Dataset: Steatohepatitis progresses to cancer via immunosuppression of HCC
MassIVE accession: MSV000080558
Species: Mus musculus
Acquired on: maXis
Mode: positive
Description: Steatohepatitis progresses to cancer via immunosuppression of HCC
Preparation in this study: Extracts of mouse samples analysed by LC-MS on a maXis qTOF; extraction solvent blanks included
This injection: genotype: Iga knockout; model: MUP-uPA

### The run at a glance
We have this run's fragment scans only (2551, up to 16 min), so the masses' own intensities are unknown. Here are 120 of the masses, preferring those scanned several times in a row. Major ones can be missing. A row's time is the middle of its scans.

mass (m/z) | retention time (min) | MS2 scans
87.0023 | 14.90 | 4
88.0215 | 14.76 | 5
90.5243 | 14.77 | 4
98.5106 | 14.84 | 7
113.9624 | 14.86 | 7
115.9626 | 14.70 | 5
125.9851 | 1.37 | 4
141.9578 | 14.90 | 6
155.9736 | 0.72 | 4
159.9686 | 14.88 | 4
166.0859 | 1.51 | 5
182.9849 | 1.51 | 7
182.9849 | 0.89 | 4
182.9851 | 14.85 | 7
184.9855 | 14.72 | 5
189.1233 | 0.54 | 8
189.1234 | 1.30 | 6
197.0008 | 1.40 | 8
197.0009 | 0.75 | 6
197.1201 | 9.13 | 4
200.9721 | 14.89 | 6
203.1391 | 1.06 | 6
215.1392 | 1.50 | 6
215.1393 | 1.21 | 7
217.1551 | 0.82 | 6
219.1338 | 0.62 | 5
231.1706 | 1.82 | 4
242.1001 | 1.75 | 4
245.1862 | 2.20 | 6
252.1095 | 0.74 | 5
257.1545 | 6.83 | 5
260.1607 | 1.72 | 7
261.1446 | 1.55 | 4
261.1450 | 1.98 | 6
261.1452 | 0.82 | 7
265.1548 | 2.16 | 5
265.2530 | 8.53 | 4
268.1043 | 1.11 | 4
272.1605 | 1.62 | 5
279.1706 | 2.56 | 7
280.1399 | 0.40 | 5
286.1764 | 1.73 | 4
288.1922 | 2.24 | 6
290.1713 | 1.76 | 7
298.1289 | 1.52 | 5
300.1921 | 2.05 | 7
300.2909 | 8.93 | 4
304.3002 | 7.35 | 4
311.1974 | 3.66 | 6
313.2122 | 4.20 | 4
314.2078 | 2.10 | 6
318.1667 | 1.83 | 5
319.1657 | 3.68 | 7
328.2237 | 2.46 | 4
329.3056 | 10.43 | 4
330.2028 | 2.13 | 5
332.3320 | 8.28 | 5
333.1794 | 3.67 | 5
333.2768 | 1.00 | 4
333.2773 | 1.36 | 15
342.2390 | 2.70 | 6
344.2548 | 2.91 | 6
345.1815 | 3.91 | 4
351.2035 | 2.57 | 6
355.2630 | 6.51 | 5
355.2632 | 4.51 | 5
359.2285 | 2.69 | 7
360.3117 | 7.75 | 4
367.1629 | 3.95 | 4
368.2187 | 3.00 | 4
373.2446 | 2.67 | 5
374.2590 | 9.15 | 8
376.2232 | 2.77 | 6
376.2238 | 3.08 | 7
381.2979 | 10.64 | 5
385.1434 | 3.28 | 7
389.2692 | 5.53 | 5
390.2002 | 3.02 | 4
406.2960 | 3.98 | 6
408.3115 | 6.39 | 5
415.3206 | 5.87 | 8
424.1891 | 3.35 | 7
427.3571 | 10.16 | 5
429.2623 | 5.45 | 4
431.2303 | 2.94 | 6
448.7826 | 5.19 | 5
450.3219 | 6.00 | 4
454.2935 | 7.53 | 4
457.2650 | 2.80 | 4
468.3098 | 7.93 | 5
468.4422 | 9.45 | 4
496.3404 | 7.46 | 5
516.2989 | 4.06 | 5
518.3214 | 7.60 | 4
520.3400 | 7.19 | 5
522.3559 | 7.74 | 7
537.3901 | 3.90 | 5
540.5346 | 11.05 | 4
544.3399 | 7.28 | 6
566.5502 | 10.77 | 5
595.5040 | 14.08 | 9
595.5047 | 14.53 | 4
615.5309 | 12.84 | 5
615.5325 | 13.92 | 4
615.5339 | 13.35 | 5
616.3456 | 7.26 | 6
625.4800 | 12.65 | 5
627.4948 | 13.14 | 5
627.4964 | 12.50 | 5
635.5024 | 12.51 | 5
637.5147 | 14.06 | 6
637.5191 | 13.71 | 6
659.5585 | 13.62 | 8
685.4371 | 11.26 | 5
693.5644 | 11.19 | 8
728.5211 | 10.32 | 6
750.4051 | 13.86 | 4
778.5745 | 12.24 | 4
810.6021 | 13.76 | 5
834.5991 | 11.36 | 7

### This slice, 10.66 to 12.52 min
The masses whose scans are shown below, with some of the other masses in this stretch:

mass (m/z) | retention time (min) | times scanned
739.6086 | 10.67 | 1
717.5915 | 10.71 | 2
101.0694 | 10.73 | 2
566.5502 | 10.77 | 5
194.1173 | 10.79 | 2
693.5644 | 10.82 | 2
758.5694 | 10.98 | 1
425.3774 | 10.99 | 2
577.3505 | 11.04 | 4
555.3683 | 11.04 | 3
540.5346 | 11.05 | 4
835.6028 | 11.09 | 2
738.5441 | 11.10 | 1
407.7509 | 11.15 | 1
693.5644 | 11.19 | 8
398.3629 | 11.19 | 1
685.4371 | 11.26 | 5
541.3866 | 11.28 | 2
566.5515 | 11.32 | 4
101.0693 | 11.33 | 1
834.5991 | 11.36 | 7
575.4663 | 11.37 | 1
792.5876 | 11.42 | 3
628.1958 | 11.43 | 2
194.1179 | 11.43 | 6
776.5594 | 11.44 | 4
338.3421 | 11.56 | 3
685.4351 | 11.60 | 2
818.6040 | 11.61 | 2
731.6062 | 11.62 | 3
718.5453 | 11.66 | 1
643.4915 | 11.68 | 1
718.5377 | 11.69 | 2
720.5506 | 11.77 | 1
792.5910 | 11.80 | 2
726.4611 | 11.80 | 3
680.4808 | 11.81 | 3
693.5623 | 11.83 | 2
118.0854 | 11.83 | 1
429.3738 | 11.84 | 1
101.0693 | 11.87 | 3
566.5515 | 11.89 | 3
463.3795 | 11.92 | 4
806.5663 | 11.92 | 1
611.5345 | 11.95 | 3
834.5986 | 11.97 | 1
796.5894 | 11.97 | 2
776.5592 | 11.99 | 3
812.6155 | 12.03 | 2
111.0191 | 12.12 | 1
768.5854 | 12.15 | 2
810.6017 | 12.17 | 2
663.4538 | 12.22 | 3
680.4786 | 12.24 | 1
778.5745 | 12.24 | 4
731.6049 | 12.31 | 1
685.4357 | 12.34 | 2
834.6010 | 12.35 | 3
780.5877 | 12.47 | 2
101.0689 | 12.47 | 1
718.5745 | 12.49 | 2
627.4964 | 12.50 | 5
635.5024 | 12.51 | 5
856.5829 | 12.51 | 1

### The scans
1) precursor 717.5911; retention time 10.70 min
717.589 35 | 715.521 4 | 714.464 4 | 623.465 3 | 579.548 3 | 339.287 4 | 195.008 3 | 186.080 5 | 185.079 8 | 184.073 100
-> SM 35:1;O2, C40H81N2O6P, [M+H]+; sphingomyelin by its class-specific fragments.
Peak assignments:
- 717.589 = C40H82N2O6P+ precursor
- 184.073 = C5H15NO4P+

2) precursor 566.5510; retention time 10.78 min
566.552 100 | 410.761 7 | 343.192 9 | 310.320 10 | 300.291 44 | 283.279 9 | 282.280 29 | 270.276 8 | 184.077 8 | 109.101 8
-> Fragments with one fitting formula: 109.101 C8H13+. Formula: undetermined. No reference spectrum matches.

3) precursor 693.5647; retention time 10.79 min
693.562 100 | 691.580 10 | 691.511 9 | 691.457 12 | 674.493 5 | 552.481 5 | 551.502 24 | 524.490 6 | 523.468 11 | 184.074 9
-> Formula: undetermined. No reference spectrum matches.

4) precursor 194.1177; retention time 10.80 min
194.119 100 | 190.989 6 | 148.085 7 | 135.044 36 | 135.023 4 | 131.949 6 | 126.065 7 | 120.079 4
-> Losses from the precursor: C3H9N to 135.044. Ranked ion formulas (unconfirmed): C11H16NO2+ 0.11. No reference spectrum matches.

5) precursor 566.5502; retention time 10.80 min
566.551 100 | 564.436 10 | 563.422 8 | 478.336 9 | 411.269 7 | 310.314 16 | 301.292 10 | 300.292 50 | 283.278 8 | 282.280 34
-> Ion formula probably C36H72NO3+.

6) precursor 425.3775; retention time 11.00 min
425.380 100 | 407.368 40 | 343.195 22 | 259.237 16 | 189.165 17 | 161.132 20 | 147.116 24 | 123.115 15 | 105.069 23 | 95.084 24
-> Fragments with one fitting formula: 161.132 C12H17+, 147.116 C11H15+, 105.069 C8H9+. Formula: undetermined. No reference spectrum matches.

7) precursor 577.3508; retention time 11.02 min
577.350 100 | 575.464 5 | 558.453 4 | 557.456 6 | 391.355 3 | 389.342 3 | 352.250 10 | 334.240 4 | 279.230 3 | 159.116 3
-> Ion formula probably C34H50NaO6+. Another ion of the same compound would help confirm this.

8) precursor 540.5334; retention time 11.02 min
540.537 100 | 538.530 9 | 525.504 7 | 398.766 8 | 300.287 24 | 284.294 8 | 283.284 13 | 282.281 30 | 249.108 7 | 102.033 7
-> Fragments with one fitting formula: 102.033 C7H4N+. Formula: undetermined. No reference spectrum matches.

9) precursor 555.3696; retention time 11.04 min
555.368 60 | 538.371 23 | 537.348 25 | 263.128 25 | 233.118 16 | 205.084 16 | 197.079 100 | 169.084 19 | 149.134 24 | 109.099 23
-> Ion formula probably C34H51O6+.

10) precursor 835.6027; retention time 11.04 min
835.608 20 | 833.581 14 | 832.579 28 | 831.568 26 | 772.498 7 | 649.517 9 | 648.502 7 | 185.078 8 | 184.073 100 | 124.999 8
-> Probably PC 40:6, C48H84NO8P, as [M+H]+. What was isolated is the M+1 isotope of that ion. (p = 0.73)

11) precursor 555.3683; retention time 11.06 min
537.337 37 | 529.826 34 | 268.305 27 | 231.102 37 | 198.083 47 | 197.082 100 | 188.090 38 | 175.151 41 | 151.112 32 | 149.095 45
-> Ion formula probably C34H51O6+. A better scan would help confirm this. Much of the strong signal is not assigned to this ion.

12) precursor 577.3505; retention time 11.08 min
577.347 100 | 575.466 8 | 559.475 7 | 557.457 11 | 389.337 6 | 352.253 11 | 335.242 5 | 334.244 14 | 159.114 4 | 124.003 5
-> Ion formula probably C34H50NaO6+. Another ion of the same compound would help confirm this.

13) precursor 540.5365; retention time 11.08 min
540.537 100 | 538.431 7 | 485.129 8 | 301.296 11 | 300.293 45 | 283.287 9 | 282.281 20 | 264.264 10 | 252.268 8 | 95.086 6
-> Fragments with one fitting formula: 95.086 C7H11+. Formula: undetermined. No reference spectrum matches.

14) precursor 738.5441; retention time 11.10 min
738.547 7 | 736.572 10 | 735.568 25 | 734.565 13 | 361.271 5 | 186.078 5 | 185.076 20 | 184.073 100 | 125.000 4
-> ether phosphatidylcholine; PC O-34:5; C42H76NO7P; [M+H]+.
Peak assignments:
- 738.547 = C42H77NO7P+ precursor
- 361.271 = C23H37O3+
- 184.073 = C5H15NO4P+

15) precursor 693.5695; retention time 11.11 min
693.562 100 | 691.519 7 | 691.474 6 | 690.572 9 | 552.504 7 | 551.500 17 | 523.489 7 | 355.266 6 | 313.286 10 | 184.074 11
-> Formula: undetermined. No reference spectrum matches.

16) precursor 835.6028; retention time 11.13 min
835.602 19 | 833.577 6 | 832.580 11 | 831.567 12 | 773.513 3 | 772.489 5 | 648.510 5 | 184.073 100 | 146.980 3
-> Probably PC 40:6, C48H84NO8P, as [M+H]+. What was isolated is the M+1 isotope of that ion. (p = 0.75)

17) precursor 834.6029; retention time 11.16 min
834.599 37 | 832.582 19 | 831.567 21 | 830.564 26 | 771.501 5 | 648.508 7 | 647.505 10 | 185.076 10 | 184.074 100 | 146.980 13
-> Probably PC 40:6, C48H84NO8P, as [M+H]+. (p = 0.81).
Peak assignments:
- 834.599 = C48H85NO8P+ precursor
- 648.508 = C39H71NO4P+ (C9H14O4 lost)
- 184.074 = C5H15NO4P+

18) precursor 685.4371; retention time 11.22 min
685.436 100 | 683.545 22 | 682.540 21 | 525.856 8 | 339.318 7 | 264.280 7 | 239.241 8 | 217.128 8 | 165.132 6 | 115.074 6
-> Formula: undetermined. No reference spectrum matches.

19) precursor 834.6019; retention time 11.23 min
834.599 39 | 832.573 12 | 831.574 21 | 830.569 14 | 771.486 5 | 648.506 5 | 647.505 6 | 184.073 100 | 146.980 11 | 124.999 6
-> Probably PC 40:6, C48H84NO8P, as [M+H]+. (p = 0.81).
Peak assignments:
- 834.599 = C48H85NO8P+ precursor
- 184.073 = C5H15NO4P+
- 124.999 = C2H6O4P+

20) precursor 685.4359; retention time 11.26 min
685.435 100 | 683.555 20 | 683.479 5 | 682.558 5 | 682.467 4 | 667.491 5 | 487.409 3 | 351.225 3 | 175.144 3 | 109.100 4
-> The ion is C42H63NaO4P+. Another ion of the same compound would help confirm this.

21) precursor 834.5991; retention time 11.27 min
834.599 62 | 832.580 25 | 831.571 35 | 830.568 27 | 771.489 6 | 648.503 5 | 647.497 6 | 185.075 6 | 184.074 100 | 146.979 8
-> Ion formula probably C48H85NO8P+.

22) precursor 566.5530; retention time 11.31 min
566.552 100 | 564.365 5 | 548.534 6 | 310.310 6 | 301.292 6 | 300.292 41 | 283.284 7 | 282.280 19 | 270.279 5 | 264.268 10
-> The ion is C36H72NO3+. A better scan would help confirm this.

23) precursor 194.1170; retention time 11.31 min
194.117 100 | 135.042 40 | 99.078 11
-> The ion is C11H16NO2+. A better scan would help confirm this.

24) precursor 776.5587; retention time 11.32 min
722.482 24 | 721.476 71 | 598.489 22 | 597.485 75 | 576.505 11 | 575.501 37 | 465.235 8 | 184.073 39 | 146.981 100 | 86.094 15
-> The ion is C45H79NO7P+. A better scan would help confirm this.

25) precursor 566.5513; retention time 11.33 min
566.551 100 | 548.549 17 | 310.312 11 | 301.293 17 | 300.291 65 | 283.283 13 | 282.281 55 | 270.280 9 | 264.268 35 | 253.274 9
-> Ion formula probably C36H72NO3+.

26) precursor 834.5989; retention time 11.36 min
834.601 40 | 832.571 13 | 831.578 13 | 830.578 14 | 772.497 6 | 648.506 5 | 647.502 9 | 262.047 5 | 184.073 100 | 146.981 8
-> Probably PC 40:6, C48H84NO8P, as [M+H]+. (p = 0.78).
Peak assignments:
- 834.601 = C48H85NO8P+ precursor
- 262.047 = C9H13NO6P+
- 184.073 = C5H15NO4P+

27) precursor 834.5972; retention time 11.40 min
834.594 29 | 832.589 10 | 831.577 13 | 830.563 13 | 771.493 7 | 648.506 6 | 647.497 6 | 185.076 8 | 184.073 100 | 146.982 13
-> Probably PC 40:6, C48H84NO8P, as [M+H]+. (p = 0.80).
Peak assignments:
- 647.497 = C36H72O7P+ (C12H13NO lost)
- 184.073 = C5H15NO4P+

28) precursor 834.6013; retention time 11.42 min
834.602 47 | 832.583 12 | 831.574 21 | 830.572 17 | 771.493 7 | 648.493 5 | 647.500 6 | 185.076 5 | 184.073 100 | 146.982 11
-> Probably PC 40:6, C48H84NO8P, as [M+H]+. (p = 0.88).
Peak assignments:
- 834.602 = C48H85NO8P+ precursor
- 648.493 = C35H71NO7P+ (C13H14O lost)
- 647.500 = C36H72O7P+ (C12H13NO lost)
- 184.073 = C5H15NO4P+

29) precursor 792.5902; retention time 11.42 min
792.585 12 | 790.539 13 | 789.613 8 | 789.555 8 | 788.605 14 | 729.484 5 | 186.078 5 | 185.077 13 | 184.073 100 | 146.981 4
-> Likely formula C46H82NO7P ([M+H]+, ion C46H83NO7P+). (p = 0.86). Class: Glycerophospholipids.
Peak assignments:
- 792.585 = C46H83NO7P+ precursor
- 184.073 = C5H15NO4P+

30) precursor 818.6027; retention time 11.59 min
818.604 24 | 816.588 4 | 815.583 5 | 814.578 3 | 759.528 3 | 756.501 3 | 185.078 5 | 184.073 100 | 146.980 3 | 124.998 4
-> Likely formula C48H84NO7P ([M+H]+, ion C48H85NO7P+). (p = 0.86).
Peak assignments:
- 818.604 = C48H85NO7P+ precursor
- 184.073 = C5H15NO4P+

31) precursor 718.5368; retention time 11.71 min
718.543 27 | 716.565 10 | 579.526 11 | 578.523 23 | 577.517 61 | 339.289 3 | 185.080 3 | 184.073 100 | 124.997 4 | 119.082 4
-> The ion is C39H77NO8P+. (p = 1.00). Class: Glycerophospholipids.
Peak assignments:
- 718.543 = C39H77NO8P+ precursor
- 577.517 = C37H69O4+ (C2H8NO4P lost)
- 184.073 = C5H15NO4P+

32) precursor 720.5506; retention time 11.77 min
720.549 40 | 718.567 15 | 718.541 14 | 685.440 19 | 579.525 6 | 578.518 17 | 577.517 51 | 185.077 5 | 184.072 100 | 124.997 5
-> The ion is C39H79NO8P+. (p = 0.92). Class: Glycerophospholipids. A better scan would help confirm this.
Peak assignments:
- 720.549 = C39H79NO8P+ precursor
- 577.517 = C37H69O4+
- 184.072 = C5H15NO4P+

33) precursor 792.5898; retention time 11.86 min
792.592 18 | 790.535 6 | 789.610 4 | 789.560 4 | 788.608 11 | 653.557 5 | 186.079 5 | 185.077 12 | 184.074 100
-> ether phosphatidylcholine; PC O-38:6; C46H82NO7P; [M+H]+.
Peak assignments:
- 792.592 = C46H83NO7P+ precursor
- 184.074 = C5H15NO4P+

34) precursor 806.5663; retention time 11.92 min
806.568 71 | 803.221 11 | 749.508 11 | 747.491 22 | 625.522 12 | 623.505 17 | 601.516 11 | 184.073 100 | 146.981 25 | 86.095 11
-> Likely formula C46H80NO8P ([M+H]+, ion C46H81NO8P+). (p = 0.92). Class: Glycerophospholipids.
Peak assignments:
- 749.508 = C43H74O8P+ (C3H7N lost)
- 747.491 = C43H72O8P+ (C3H9N lost)
- 625.522 = C44H67NO+•
- 601.516 = C39H69O4+
- 184.073 = C5H15NO4P+

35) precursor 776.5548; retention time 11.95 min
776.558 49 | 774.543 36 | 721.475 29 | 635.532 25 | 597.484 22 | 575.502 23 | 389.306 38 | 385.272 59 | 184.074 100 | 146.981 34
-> The ion is C45H79NO7P+. A better scan would help confirm this.

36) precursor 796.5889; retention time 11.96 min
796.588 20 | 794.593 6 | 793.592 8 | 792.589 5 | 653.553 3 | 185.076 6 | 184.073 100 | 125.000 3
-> The ion is C45H83NO8P+. (p = 0.99). Class: Glycerophospholipids.
Peak assignments:
- 796.588 = C45H83NO8P+ precursor
- 184.073 = C5H15NO4P+

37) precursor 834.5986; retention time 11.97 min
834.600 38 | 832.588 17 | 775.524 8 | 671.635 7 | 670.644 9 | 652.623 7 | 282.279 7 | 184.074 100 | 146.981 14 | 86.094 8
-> Probably PC 40:6, C48H84NO8P, as [M+H]+. (p = 0.75).
Peak assignments:
- 834.600 = C48H85NO8P+ precursor
- 775.524 = C45H76O8P+ (C3H9N lost)
- 670.644 = C45H84NO2+ (C3HO6P lost)
- 282.279 = C18H36NO+
- 184.074 = C5H15NO4P+

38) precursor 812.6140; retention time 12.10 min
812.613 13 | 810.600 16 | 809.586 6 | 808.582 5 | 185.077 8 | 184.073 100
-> Likely formula C46H86NO8P ([M+H]+, ion C46H87NO8P+). (p = 0.98). Class: Glycerophospholipids.
Peak assignments:
- 812.613 = C46H87NO8P+ precursor
- 184.073 = C5H15NO4P+

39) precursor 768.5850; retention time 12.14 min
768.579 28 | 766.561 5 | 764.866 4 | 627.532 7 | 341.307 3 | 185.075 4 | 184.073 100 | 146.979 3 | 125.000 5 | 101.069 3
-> [M+H]+ of PC O-36:4, C44H82NO7P. (p = 0.90).
Peak assignments:
- 768.579 = C44H83NO7P+ precursor
- 627.532 = C41H71O4+
- 184.073 = C5H15NO4P+
- 125.000 = C2H6O4P+

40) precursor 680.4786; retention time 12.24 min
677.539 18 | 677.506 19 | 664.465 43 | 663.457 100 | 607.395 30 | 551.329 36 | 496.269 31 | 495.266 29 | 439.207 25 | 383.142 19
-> Ion formula probably C42H67NO4P+. A better scan would help confirm this.

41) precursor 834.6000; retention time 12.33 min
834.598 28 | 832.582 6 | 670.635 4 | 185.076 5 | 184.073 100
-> [M+H]+ of PC 40:6, C48H84NO8P. (p = 0.97).
Peak assignments:
- 834.598 = C48H85NO8P+ precursor
- 184.073 = C5H15NO4P+

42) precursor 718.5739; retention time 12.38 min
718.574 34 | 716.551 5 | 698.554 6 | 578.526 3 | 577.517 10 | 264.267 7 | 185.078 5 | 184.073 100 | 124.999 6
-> Level 3: PC O-32:1 | C40H80NO7P | [M+H]+.
Peak assignments:
- 718.574 = C40H81NO7P+ precursor
- 577.517 = C37H69O4+
- 264.267 = C18H34N+
- 184.073 = C5H15NO4P+
- 124.999 = C2H6O4P+

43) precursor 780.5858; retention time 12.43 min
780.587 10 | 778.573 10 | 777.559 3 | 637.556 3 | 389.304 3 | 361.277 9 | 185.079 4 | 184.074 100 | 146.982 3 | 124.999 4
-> Ion formula probably C45H83NO7P+. A better scan would help confirm this. (p = 0.63).
Peak assignments:
- 780.587 = C45H83NO7P+ precursor
- 184.074 = C5H15NO4P+

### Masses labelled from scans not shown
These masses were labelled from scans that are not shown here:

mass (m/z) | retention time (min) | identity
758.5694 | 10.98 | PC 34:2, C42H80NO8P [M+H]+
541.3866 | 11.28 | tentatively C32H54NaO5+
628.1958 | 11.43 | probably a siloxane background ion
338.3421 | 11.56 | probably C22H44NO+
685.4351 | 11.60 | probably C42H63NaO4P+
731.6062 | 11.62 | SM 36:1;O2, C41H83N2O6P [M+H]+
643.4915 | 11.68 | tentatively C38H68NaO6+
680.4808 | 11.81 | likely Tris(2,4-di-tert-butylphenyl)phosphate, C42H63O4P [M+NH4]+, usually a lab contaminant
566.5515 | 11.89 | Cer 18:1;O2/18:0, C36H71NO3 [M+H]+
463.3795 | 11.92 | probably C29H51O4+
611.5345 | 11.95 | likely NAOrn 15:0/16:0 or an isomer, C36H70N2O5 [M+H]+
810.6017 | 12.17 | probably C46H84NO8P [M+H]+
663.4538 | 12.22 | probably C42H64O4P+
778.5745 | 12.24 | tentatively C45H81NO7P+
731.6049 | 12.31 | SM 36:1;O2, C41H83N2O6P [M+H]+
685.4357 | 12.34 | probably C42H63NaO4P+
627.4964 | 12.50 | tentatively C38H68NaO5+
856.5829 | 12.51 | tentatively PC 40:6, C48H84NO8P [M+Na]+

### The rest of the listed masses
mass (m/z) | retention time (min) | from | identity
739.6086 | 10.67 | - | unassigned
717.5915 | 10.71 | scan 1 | SM 35:1;O2, C40H81N2O6P [M+H]+
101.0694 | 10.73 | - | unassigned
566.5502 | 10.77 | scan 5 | tentatively C36H72NO3+
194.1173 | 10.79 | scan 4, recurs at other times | unassigned (perhaps background, or a peak's tail)
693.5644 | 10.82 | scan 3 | unassigned
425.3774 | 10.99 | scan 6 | unassigned
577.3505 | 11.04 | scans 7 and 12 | tentatively C34H50NaO6+
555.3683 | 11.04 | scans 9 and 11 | tentatively C34H51O6+
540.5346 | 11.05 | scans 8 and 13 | unassigned
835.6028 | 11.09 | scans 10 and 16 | perhaps an isotope peak of C48H85NO8P+
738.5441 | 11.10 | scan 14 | PC O-34:5, C42H76NO7P [M+H]+
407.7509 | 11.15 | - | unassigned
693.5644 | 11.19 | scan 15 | unassigned
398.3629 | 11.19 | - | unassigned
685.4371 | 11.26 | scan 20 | probably C42H63NaO4P+
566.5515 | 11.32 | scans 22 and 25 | probably C36H72NO3+
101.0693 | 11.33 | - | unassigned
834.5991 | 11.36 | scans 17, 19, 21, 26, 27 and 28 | likely PC 40:6, C48H84NO8P [M+H]+
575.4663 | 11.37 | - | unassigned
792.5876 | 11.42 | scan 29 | probably C46H82NO7P [M+H]+
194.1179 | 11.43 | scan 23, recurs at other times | probably C11H16NO2+ (perhaps background, or a peak's tail)
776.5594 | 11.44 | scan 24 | probably C45H79NO7P+
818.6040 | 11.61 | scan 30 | probably C48H84NO7P [M+H]+
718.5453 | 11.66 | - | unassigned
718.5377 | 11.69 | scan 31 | C39H77NO8P+
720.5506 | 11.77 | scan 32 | probably C39H79NO8P+
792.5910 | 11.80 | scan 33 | PC O-38:6, C46H82NO7P [M+H]+
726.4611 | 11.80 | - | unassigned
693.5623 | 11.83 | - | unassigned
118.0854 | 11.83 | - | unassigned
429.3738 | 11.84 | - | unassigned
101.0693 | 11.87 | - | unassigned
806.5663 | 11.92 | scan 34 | probably C46H80NO8P [M+H]+
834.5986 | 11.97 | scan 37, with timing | likely PC 40:6, C48H84NO8P [M+H]+, though it may just be [M+Na]+ of the molecule that gives 812.6155 (C46H86NO8P)
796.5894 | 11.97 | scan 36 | C45H83NO8P+
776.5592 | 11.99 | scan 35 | probably C45H79NO7P+
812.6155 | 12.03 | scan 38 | probably C46H86NO8P [M+H]+
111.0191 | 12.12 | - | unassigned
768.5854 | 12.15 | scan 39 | PC O-36:4, C44H82NO7P [M+H]+
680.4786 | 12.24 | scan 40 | tentatively C42H67NO4P+
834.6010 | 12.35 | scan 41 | PC 40:6, C48H84NO8P [M+H]+
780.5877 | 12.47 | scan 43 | tentatively C45H83NO7P+
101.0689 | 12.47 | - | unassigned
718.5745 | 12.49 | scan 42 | PC O-32:1, C40H80NO7P [M+H]+
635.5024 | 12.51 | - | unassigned